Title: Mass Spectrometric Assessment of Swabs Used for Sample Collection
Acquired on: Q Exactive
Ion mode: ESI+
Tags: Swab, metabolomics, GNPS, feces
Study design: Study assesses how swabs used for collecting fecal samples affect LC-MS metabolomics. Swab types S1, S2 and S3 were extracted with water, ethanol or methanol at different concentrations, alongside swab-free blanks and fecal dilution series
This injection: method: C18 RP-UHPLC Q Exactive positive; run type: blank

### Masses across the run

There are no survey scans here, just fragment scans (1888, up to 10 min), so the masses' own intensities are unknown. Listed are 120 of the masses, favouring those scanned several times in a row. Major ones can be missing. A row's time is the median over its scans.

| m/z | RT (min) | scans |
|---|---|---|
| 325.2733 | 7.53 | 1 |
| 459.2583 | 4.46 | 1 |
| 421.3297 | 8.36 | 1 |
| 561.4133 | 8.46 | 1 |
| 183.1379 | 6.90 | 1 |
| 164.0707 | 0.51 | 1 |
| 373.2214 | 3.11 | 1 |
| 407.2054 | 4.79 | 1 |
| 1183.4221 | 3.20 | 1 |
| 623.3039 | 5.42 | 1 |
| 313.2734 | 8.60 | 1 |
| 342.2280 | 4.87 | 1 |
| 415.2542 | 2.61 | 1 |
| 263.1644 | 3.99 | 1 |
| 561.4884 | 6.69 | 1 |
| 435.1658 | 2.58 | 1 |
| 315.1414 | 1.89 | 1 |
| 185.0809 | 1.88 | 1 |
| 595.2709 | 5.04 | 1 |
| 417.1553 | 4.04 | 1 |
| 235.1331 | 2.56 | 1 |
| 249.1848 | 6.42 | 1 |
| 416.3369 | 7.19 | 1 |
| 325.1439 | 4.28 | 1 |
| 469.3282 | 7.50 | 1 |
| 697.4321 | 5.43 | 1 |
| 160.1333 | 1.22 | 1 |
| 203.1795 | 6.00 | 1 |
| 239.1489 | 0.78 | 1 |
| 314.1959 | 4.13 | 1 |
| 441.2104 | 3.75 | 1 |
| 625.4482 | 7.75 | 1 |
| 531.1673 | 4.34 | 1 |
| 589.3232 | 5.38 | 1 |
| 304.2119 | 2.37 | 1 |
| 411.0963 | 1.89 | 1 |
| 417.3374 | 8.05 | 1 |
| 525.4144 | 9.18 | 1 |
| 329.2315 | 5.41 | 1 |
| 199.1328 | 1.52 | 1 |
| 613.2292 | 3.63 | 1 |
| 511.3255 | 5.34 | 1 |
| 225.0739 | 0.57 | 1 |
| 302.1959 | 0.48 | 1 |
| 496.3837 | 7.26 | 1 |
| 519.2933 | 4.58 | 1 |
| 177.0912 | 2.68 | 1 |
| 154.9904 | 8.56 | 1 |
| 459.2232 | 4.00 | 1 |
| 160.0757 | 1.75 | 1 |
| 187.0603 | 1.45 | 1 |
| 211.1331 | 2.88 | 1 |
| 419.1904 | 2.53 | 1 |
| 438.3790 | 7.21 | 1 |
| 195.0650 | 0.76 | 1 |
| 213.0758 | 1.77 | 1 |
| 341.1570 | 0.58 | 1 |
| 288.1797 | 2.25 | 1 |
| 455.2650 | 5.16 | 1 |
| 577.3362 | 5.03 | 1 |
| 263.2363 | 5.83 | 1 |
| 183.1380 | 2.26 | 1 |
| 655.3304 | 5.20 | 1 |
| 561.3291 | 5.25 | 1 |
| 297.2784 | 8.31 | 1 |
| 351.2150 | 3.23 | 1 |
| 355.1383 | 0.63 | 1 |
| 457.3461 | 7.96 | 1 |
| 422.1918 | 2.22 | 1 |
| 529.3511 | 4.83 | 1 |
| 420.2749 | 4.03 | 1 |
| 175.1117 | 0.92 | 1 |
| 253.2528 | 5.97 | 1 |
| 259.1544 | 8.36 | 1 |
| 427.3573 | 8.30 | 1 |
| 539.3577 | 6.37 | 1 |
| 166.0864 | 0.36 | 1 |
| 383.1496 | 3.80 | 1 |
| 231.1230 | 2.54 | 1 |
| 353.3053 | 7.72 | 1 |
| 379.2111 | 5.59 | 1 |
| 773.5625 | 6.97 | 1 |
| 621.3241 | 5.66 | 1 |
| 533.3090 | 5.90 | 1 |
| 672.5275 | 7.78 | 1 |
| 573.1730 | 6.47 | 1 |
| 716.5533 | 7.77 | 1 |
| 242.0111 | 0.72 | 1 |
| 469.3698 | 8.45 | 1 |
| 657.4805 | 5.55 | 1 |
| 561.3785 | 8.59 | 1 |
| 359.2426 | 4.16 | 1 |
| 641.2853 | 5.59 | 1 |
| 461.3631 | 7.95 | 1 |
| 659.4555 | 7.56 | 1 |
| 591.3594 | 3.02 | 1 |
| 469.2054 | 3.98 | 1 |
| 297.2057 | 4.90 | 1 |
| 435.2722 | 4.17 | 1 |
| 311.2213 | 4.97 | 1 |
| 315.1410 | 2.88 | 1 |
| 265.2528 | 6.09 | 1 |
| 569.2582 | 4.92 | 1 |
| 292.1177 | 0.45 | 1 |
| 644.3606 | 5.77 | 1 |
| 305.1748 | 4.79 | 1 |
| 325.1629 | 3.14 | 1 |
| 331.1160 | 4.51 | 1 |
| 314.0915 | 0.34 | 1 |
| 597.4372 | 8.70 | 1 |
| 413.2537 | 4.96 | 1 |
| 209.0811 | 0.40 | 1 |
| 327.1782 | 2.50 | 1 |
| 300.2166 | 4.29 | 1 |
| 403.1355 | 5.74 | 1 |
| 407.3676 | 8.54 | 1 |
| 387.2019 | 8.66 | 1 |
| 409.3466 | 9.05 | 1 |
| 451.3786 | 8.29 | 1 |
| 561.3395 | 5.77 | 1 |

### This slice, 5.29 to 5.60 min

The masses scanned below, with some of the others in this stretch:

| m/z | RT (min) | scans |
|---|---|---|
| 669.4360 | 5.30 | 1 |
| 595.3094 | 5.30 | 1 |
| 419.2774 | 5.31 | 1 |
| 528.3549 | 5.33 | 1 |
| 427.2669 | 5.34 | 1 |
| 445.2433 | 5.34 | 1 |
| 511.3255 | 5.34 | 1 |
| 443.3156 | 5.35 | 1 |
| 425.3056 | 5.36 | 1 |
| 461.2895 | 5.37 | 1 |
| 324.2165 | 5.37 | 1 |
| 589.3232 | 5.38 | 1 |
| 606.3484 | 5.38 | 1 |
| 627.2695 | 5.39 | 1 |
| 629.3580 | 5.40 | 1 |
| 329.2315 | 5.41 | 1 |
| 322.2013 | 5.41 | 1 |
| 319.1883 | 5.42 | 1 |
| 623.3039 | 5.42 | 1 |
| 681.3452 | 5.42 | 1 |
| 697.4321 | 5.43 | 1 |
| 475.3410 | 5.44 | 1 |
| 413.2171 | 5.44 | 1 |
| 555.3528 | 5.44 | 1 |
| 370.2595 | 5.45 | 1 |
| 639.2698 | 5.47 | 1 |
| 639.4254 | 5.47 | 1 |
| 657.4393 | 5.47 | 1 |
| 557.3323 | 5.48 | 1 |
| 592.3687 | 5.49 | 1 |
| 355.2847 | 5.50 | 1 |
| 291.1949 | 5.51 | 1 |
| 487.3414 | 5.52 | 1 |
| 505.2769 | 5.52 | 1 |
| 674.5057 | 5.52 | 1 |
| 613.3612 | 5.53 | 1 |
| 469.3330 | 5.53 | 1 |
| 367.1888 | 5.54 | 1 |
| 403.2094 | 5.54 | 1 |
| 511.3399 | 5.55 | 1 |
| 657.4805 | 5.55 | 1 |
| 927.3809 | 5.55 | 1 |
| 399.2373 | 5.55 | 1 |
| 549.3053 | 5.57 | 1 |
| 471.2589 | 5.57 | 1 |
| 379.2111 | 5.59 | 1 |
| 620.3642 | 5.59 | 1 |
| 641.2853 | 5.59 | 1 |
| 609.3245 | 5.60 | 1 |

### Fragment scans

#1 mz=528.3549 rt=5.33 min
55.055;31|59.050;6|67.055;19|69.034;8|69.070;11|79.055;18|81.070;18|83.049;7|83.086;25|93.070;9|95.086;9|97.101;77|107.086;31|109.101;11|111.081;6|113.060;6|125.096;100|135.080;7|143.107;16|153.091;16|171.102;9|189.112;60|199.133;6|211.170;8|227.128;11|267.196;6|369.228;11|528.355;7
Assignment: Fragments with one fitting formula: 171.102 C9H15O3+, 143.107 C8H15O2+, 113.060 C6H9O2+, 111.081 C7H11O+, 109.101 C8H13+, 107.086 C8H11+, 97.101 C7H13+, 95.086 C7H11+, 93.070 C7H9+, 83.086 C6H11+, 83.049 C5H7O+, 81.070 C6H9+, 79.055 C6H7+, 69.070 C5H9+, 69.034 C4H5O+, 67.055 C5H7+, 59.050 C3H7O+, 55.055 C4H7+. Formula candidates: C28H50NO8+, score 0.30.

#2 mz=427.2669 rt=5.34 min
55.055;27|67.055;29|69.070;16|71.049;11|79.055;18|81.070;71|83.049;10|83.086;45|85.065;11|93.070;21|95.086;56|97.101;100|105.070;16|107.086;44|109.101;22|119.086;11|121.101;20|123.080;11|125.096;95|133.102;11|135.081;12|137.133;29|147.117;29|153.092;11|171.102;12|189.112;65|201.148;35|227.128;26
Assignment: C23H39O7+; most likely C23H38O7 as [M+H]+. No structure assigned. Confidence 0.72.
Peaks: 227.128 C12H19O4+; 201.148 C11H21O3+; 189.112 C9H17O4+; 171.102 C9H15O3+; 153.092 C9H13O2+; 147.117 C11H15+; 137.133 C10H17+; 119.086 C9H11+; 109.101 C8H13+; 107.086 C8H11+; 105.070 C8H9+; 97.101 C7H13+; 95.086 C7H11+; 93.070 C7H9+; 85.065 C5H9O+; 83.086 C6H11+; 83.049 C5H7O+; 81.070 C6H9+; 79.055 C6H7+; 71.049 C4H7O+; 69.070 C5H9+; 67.055 C5H7+; 55.055 C4H7+

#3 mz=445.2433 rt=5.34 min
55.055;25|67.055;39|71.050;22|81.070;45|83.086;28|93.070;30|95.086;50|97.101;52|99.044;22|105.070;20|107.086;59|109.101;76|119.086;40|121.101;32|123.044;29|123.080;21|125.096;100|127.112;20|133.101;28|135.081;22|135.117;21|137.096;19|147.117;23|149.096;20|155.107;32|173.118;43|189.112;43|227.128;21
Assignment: Best ion formula, uncertain: C22H37O9+. Confidence 0.81.
Peaks: 227.128 C12H19O4+; 189.112 C9H17O4+; 173.118 C9H17O3+; 155.107 C9H15O2+; 149.096 C10H13O+; 147.117 C11H15+; 137.096 C9H13O+; 135.117 C10H15+; 127.112 C8H15O+; 123.044 C7H7O2+; 119.086 C9H11+; 109.101 C8H13+; 107.086 C8H11+; 105.070 C8H9+; 99.044 C5H7O2+; 97.101 C7H13+; 95.086 C7H11+; 93.070 C7H9+; 83.086 C6H11+; 81.070 C6H9+; 71.050 C4H7O+; 67.055 C5H7+; 55.055 C4H7+

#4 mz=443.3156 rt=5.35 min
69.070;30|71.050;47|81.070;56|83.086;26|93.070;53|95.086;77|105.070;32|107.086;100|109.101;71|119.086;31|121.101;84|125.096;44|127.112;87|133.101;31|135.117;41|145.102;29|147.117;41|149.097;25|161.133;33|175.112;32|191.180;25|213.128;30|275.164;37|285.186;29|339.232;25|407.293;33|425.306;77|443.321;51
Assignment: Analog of Ergosterol peroxide (CC(C)C(C)C=CC(C)C1CCC2C1(C)CCC1C23C=CC2(CC(O)CCC12C)OO3); mass difference +13.9793, +O -H2. (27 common, 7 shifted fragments) Ion C28H43O4+, neutral C28H42O4. The link is tentative.
Peaks: 443.321 C28H43O4+ (precursor); 425.306 C28H41O3+; 407.293 C28H39O2+; 213.128 C15H17O+; 175.112 C12H15O+; 161.133 C12H17+; 149.097 C10H13O+; 147.117 C11H15+; 145.102 C11H13+; 135.117 C10H15+; 119.086 C9H11+; 109.101 C8H13+; 107.086 C8H11+; 105.070 C8H9+; 95.086 C7H11+; 93.070 C7H9+; 83.086 C6H11+; 81.070 C6H9+; 71.050 C4H7O+; 69.070 C5H9+

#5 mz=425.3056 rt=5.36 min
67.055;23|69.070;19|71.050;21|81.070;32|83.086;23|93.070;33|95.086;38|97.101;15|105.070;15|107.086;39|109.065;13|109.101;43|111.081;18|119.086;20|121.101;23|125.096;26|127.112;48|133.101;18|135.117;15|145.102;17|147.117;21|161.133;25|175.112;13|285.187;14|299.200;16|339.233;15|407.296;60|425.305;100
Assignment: Best ion formula, uncertain: C28H41O3+. Confidence 0.77.
Peaks: 425.305 C28H41O3+ (precursor); 407.296 C28H39O2+; 339.233 C23H31O2+; 299.200 C20H27O2+; 285.187 C19H25O2+; 175.112 C12H15O+; 161.133 C12H17+; 147.117 C11H15+; 145.102 C11H13+; 135.117 C10H15+; 127.112 C8H15O+; 119.086 C9H11+; 111.081 C7H11O+; 109.101 C8H13+; 109.065 C7H9O+; 107.086 C8H11+; 105.070 C8H9+; 97.101 C7H13+; 95.086 C7H11+; 93.070 C7H9+; 83.086 C6H11+; 81.070 C6H9+; 71.050 C4H7O+; 69.070 C5H9+; 67.055 C5H7+

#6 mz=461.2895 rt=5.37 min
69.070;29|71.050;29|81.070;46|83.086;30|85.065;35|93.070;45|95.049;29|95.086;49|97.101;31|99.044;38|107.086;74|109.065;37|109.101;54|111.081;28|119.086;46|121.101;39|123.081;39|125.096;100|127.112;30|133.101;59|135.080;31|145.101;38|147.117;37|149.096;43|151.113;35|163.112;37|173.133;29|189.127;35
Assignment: Composition C27H41O6+; not identified further. Confidence 0.93.
Peaks: 189.127 C13H17O+; 173.133 C13H17+; 163.112 C11H15O+; 151.113 C10H15O+; 149.096 C10H13O+; 147.117 C11H15+; 145.101 C11H13+; 127.112 C8H15O+; 119.086 C9H11+; 111.081 C7H11O+; 109.101 C8H13+; 109.065 C7H9O+; 107.086 C8H11+; 99.044 C5H7O2+; 97.101 C7H13+; 95.086 C7H11+; 95.049 C6H7O+; 93.070 C7H9+; 85.065 C5H9O+; 83.086 C6H11+; 81.070 C6H9+; 71.050 C4H7O+; 69.070 C5H9+

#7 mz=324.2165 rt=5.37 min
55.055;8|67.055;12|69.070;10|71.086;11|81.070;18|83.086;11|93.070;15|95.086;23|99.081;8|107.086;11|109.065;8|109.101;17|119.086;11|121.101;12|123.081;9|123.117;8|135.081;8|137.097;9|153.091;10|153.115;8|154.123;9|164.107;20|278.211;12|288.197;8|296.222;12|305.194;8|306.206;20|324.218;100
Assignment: Composition C18H30NO4+; not identified further. Confidence 0.97.
Peaks: 324.218 C18H30NO4+ (precursor); 306.206 C18H28NO3+; 296.222 C17H30NO3+; 288.197 C18H26NO2+; 278.211 C17H28NO2+; 164.107 C10H14NO+; 154.123 C9H16NO+; 153.091 C9H13O2+; 137.097 C9H13O+; 123.117 C9H15+; 119.086 C9H11+; 109.101 C8H13+; 109.065 C7H9O+; 107.086 C8H11+; 99.081 C6H11O+; 95.086 C7H11+; 93.070 C7H9+; 83.086 C6H11+; 81.070 C6H9+; 71.086 C5H11+; 69.070 C5H9+; 67.055 C5H7+; 55.055 C4H7+

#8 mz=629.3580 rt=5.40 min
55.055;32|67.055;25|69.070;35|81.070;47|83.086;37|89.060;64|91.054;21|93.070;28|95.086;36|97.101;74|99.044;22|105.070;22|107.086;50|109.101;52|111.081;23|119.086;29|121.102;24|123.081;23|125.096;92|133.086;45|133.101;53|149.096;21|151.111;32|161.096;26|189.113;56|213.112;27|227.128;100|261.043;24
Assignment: Fragments with one fitting formula: 119.086 C9H11+, 111.081 C7H11O+, 109.101 C8H13+, 107.086 C8H11+, 105.070 C8H9+, 99.044 C5H7O2+, 97.101 C7H13+, 95.086 C7H11+, 93.070 C7H9+, 91.054 C7H7+, 89.060 C4H9O2+, 83.086 C6H11+, 81.070 C6H9+, 69.070 C5H9+, 67.055 C5H7+, 55.055 C4H7+.

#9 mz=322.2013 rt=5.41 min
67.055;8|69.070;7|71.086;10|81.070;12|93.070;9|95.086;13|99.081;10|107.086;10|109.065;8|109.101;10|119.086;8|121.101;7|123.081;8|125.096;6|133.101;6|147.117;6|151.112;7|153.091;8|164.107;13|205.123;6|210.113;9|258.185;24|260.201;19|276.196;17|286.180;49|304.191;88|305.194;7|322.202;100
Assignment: Composition C18H28NO4+; not identified further. Confidence 1.00.
Peaks: 322.202 C18H28NO4+ (precursor); 304.191 C18H26NO3+; 286.180 C18H24NO2+; 276.196 C17H26NO2+; 260.201 C17H26NO+; 258.185 C17H24NO+; 210.113 C11H16NO3+; 205.123 C13H17O2+; 164.107 C10H14NO+; 153.091 C9H13O2+; 151.112 C10H15O+; 147.117 C11H15+; 119.086 C9H11+; 109.101 C8H13+; 109.065 C7H9O+; 107.086 C8H11+; 99.081 C6H11O+; 95.086 C7H11+; 93.070 C7H9+; 81.070 C6H9+; 71.086 C5H11+; 69.070 C5H9+; 67.055 C5H7+

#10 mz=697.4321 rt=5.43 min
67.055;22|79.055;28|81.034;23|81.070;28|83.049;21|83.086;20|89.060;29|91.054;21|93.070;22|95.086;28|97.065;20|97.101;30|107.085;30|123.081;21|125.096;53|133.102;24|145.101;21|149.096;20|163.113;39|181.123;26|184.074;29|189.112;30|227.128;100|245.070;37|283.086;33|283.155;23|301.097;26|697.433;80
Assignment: Fragments with one fitting formula: 163.113 C11H15O+, 145.101 C11H13+, 107.085 C8H11+, 97.101 C7H13+, 97.065 C6H9O+, 95.086 C7H11+, 93.070 C7H9+, 91.054 C7H7+, 89.060 C4H9O2+, 83.086 C6H11+, 83.049 C5H7O+, 81.070 C6H9+, 81.034 C5H5O+, 79.055 C6H7+, 67.055 C5H7+.

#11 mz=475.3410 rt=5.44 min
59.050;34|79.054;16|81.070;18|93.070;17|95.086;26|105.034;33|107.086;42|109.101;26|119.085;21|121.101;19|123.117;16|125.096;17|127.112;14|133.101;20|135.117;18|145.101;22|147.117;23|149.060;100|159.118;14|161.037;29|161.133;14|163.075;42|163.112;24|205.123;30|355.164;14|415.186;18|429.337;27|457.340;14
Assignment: Best ion formula, uncertain: C29H47O5+. Confidence 0.76.
Peaks: 429.337 C28H45O3+; 205.123 C13H17O2+; 163.112 C11H15O+; 163.075 C10H11O2+; 161.133 C12H17+; 159.118 C12H15+; 149.060 C9H9O2+; 147.117 C11H15+; 145.101 C11H13+; 135.117 C10H15+; 127.112 C8H15O+; 123.117 C9H15+; 119.085 C9H11+; 109.101 C8H13+; 107.086 C8H11+; 105.034 C7H5O+; 95.086 C7H11+; 93.070 C7H9+; 81.070 C6H9+; 79.054 C6H7+; 59.050 C3H7O+

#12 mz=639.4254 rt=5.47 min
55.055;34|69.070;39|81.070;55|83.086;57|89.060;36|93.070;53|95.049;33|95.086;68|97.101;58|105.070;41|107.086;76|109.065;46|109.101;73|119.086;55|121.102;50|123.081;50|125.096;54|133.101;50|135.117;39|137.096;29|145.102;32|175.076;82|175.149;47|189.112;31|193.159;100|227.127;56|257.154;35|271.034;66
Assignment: Fragments with one fitting formula: 145.102 C11H13+, 137.096 C9H13O+, 135.117 C10H15+, 119.086 C9H11+, 109.101 C8H13+, 109.065 C7H9O+, 107.086 C8H11+, 105.070 C8H9+, 97.101 C7H13+, 95.086 C7H11+, 95.049 C6H7O+, 93.070 C7H9+, 89.060 C4H9O2+, 83.086 C6H11+, 81.070 C6H9+, 69.070 C5H9+, 55.055 C4H7+.

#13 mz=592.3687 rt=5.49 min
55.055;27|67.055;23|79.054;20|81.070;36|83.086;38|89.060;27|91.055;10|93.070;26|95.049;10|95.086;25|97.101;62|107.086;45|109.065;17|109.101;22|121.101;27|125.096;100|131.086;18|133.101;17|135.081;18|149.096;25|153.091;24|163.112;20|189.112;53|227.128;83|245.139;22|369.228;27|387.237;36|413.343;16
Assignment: C29H54NO11+; most likely C29H50O11 as [M+NH4]+. No structure assigned. Confidence 0.91.
Peaks: 413.343 C28H45O2+; 387.237 C20H35O7+; 369.228 C20H33O6+; 245.139 C12H21O5+; 227.128 C12H19O4+; 189.112 C9H17O4+; 163.112 C11H15O+; 153.091 C9H13O2+; 149.096 C10H13O+; 131.086 C10H11+; 109.101 C8H13+; 109.065 C7H9O+; 107.086 C8H11+; 97.101 C7H13+; 95.086 C7H11+; 95.049 C6H7O+; 93.070 C7H9+; 91.055 C7H7+; 89.060 C4H9O2+; 83.086 C6H11+; 81.070 C6H9+; 79.054 C6H7+; 67.055 C5H7+; 55.055 C4H7+

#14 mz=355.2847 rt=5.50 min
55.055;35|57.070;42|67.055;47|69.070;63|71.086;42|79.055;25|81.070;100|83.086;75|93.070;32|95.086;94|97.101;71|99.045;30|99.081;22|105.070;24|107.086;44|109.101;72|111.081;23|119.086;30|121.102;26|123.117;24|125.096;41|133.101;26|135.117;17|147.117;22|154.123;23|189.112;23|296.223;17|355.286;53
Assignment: Composition C21H39O4+; not identified further. Confidence 1.00.
Peaks: 355.286 C21H39O4+ (precursor); 189.112 C9H17O4+; 147.117 C11H15+; 135.117 C10H15+; 123.117 C9H15+; 119.086 C9H11+; 111.081 C7H11O+; 109.101 C8H13+; 107.086 C8H11+; 105.070 C8H9+; 99.081 C6H11O+; 99.045 C5H7O2+; 97.101 C7H13+; 95.086 C7H11+; 93.070 C7H9+; 83.086 C6H11+; 81.070 C6H9+; 79.055 C6H7+; 71.086 C5H11+; 69.070 C5H9+; 67.055 C5H7+; 57.070 C4H9+; 55.055 C4H7+

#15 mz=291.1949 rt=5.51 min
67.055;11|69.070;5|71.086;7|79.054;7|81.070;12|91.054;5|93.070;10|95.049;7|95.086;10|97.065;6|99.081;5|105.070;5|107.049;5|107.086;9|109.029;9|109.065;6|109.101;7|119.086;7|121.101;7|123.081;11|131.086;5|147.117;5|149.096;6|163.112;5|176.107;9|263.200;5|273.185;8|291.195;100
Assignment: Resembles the [M+H-H2O]+ spectrum of FA 18:3;O2 (m/z 293.2111); the precursor differs by -H2. (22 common, 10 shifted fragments) That gives C18H27O3+. Treat the relationship as a lead only.
Peaks: 291.195 C18H27O3+ (precursor); 273.185 C18H25O2+; 163.112 C11H15O+; 149.096 C10H13O+; 147.117 C11H15+; 131.086 C10H11+; 119.086 C9H11+; 109.101 C8H13+; 109.065 C7H9O+; 107.086 C8H11+; 107.049 C7H7O+; 105.070 C8H9+; 97.065 C6H9O+; 95.086 C7H11+; 95.049 C6H7O+; 93.070 C7H9+; 91.054 C7H7+; 81.070 C6H9+; 79.054 C6H7+; 69.070 C5H9+; 67.055 C5H7+

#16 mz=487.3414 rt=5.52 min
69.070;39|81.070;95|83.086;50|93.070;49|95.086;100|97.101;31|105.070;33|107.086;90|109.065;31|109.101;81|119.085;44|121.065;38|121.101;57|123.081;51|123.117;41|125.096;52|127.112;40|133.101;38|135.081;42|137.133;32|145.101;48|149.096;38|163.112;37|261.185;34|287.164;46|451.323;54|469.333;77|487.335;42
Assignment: C30H47O5+; most likely C30H46O5 as [M+H]+. No structure assigned. Confidence 0.79. Likely class: Prenol lipids.
Peaks: 469.333 C30H45O4+; 451.323 C30H43O3+; 287.164 C18H23O3+; 261.185 C17H25O2+; 163.112 C11H15O+; 149.096 C10H13O+; 145.101 C11H13+; 137.133 C10H17+; 127.112 C8H15O+; 123.117 C9H15+; 121.065 C8H9O+; 119.085 C9H11+; 109.101 C8H13+; 109.065 C7H9O+; 107.086 C8H11+; 105.070 C8H9+; 97.101 C7H13+; 95.086 C7H11+; 93.070 C7H9+; 83.086 C6H11+; 81.070 C6H9+; 69.070 C5H9+

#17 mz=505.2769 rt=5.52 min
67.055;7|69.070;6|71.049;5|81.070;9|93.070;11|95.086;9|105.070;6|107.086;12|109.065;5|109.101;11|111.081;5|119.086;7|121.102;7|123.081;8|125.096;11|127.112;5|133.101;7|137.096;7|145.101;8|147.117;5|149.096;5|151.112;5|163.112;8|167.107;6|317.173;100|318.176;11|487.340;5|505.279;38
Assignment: C26H42NaO8+; most likely C26H42O8 as [M+Na]+. No structure assigned. Confidence 0.92.
Peaks: 505.279 C26H42NaO8+ (precursor); 317.173 C17H26NaO4+; 167.107 C10H15O2+; 163.112 C11H15O+; 151.112 C10H15O+; 149.096 C10H13O+; 147.117 C11H15+; 145.101 C11H13+; 137.096 C9H13O+; 127.112 C8H15O+; 119.086 C9H11+; 111.081 C7H11O+; 109.101 C8H13+; 109.065 C7H9O+; 107.086 C8H11+; 105.070 C8H9+; 95.086 C7H11+; 93.070 C7H9+; 81.070 C6H9+; 71.049 C4H7O+; 69.070 C5H9+; 67.055 C5H7+

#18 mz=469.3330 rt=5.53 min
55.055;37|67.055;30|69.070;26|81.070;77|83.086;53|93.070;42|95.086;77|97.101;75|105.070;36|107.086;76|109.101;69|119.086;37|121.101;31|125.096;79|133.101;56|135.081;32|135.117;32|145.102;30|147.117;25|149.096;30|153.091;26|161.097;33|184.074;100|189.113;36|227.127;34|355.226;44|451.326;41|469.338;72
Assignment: Formula candidates: C30H45O4+, score 0.77; C27H49O4S+, score 0.09. Assuming C30H45O4+: fragment formulas: 355.226 C23H31O3+, 189.113 C9H17O4+, 161.097 C11H13O+, 153.091 C9H13O2+, 149.096 C10H13O+, 147.117 C11H15+, 145.102 C11H13+, 135.117 C10H15+, 119.086 C9H11+, 109.101 C8H13+, 107.086 C8H11+, 105.070 C8H9+, 97.101 C7H13+, 95.086 C7H11+, 93.070 C7H9+, 83.086 C6H11+, 81.070 C6H9+, 69.070 C5H9+, 67.055 C5H7+, 55.055 C4H7+.

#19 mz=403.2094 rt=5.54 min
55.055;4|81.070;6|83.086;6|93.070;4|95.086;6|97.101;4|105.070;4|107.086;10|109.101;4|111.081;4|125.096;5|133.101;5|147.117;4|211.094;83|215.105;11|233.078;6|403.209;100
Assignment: C21H32NaO6+; most likely C21H32O6 as [M+Na]+. No structure assigned. Confidence 0.90.
Peaks: 403.209 C21H32NaO6+ (precursor); 233.078 C11H14NaO4+; 215.105 C12H16NaO2+; 211.094 C9H16NaO4+; 147.117 C11H15+; 111.081 C7H11O+; 109.101 C8H13+; 107.086 C8H11+; 105.070 C8H9+; 97.101 C7H13+; 95.086 C7H11+; 93.070 C7H9+; 83.086 C6H11+; 81.070 C6H9+; 55.055 C4H7+

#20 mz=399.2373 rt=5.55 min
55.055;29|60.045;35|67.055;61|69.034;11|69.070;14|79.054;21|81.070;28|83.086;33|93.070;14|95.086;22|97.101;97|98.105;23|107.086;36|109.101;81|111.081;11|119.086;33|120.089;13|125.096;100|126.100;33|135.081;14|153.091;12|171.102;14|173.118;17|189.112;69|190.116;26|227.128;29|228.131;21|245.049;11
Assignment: Composition C21H35O7+; not identified further. Confidence 0.94.
Peaks: 227.128 C12H19O4+; 189.112 C9H17O4+; 173.118 C9H17O3+; 171.102 C9H15O3+; 153.091 C9H13O2+; 119.086 C9H11+; 111.081 C7H11O+; 109.101 C8H13+; 107.086 C8H11+; 97.101 C7H13+; 95.086 C7H11+; 93.070 C7H9+; 83.086 C6H11+; 81.070 C6H9+; 79.054 C6H7+; 69.070 C5H9+; 69.034 C4H5O+; 67.055 C5H7+; 55.055 C4H7+

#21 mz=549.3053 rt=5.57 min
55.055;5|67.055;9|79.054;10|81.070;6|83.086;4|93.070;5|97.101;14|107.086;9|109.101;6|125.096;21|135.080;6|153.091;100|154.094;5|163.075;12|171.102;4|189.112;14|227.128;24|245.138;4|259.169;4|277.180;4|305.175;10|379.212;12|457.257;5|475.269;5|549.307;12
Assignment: The ion is best explained as C30H45O9+.
Peaks: 549.307 C30H45O9+ (precursor); 475.269 C27H39O7+; 457.257 C27H37O6+; 379.212 C21H31O6+; 305.175 C18H25O4+; 277.180 C17H25O3+; 259.169 C17H23O2+; 245.138 C12H21O5+; 227.128 C12H19O4+; 189.112 C9H17O4+; 171.102 C9H15O3+; 163.075 C10H11O2+; 153.091 C9H13O2+; 109.101 C8H13+; 107.086 C8H11+; 97.101 C7H13+; 93.070 C7H9+; 83.086 C6H11+; 81.070 C6H9+; 79.054 C6H7+; 67.055 C5H7+; 55.055 C4H7+

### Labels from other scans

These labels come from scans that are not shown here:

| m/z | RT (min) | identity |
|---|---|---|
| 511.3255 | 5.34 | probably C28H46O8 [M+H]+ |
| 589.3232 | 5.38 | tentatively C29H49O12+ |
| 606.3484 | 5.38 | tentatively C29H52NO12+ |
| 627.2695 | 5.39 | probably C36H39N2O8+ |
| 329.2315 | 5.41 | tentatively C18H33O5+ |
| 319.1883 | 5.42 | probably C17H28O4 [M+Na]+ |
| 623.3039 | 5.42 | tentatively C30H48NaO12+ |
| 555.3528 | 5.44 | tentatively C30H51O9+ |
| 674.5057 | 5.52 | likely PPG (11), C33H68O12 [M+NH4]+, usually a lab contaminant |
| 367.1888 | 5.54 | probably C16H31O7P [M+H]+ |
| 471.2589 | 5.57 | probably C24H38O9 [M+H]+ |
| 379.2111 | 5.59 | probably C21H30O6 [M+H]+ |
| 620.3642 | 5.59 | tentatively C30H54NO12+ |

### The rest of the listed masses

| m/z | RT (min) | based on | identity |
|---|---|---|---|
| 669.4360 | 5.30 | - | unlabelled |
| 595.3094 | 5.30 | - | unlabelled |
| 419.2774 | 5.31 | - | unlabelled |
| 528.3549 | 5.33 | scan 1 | unlabelled |
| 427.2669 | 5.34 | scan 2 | probably C23H38O7 [M+H]+ |
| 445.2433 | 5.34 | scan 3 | tentatively C22H37O9+ |
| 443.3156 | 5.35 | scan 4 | C28H43O4+ |
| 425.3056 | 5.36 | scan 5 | tentatively C28H41O3+ |
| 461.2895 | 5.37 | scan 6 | C27H41O6+ |
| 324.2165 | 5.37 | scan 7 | C18H30NO4+ |
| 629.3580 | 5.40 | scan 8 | unlabelled |
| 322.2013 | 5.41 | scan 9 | C18H28NO4+ |
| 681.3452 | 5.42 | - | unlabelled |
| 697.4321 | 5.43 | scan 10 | unlabelled |
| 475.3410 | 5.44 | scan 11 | tentatively C29H47O5+ |
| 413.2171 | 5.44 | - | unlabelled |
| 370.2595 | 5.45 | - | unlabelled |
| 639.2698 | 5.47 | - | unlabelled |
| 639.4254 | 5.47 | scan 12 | unlabelled |
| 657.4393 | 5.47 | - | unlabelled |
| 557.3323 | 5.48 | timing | probably [M+H-H2O]+ of the molecule that gives 592.3687 (C29H50O11) |
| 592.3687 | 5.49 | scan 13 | probably C29H50O11 [M+NH4]+ |
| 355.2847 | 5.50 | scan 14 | C21H39O4+ |
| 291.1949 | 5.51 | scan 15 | C18H27O3+ |
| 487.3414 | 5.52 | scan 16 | probably C30H46O5 [M+H]+ |
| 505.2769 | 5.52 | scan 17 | probably C26H42O8 [M+Na]+ |
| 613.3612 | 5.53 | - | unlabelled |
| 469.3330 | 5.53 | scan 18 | unlabelled |
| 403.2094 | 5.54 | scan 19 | probably C21H32O6 [M+Na]+ |
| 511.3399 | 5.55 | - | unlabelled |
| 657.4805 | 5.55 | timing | probably [M+H]+ of the molecule that gives 674.5057 (likely PPG (11)), usually a lab contaminant |
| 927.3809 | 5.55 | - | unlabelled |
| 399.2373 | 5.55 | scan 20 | C21H35O7+ |
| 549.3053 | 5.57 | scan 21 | C30H45O9+ |
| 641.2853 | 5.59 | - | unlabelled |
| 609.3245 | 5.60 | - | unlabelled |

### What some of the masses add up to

- At 5.49 min, 2 masses probably come from one molecule, C29H50O11: 592.3687 [M+NH4]+ and 557.3323 [M+H-H2O]+.
- At 5.52 min, 2 masses probably come from one molecule, likely PPG (11) (C33H68O12), usually a lab contaminant: 674.5057 [M+NH4]+ and 657.4805 [M+H]+.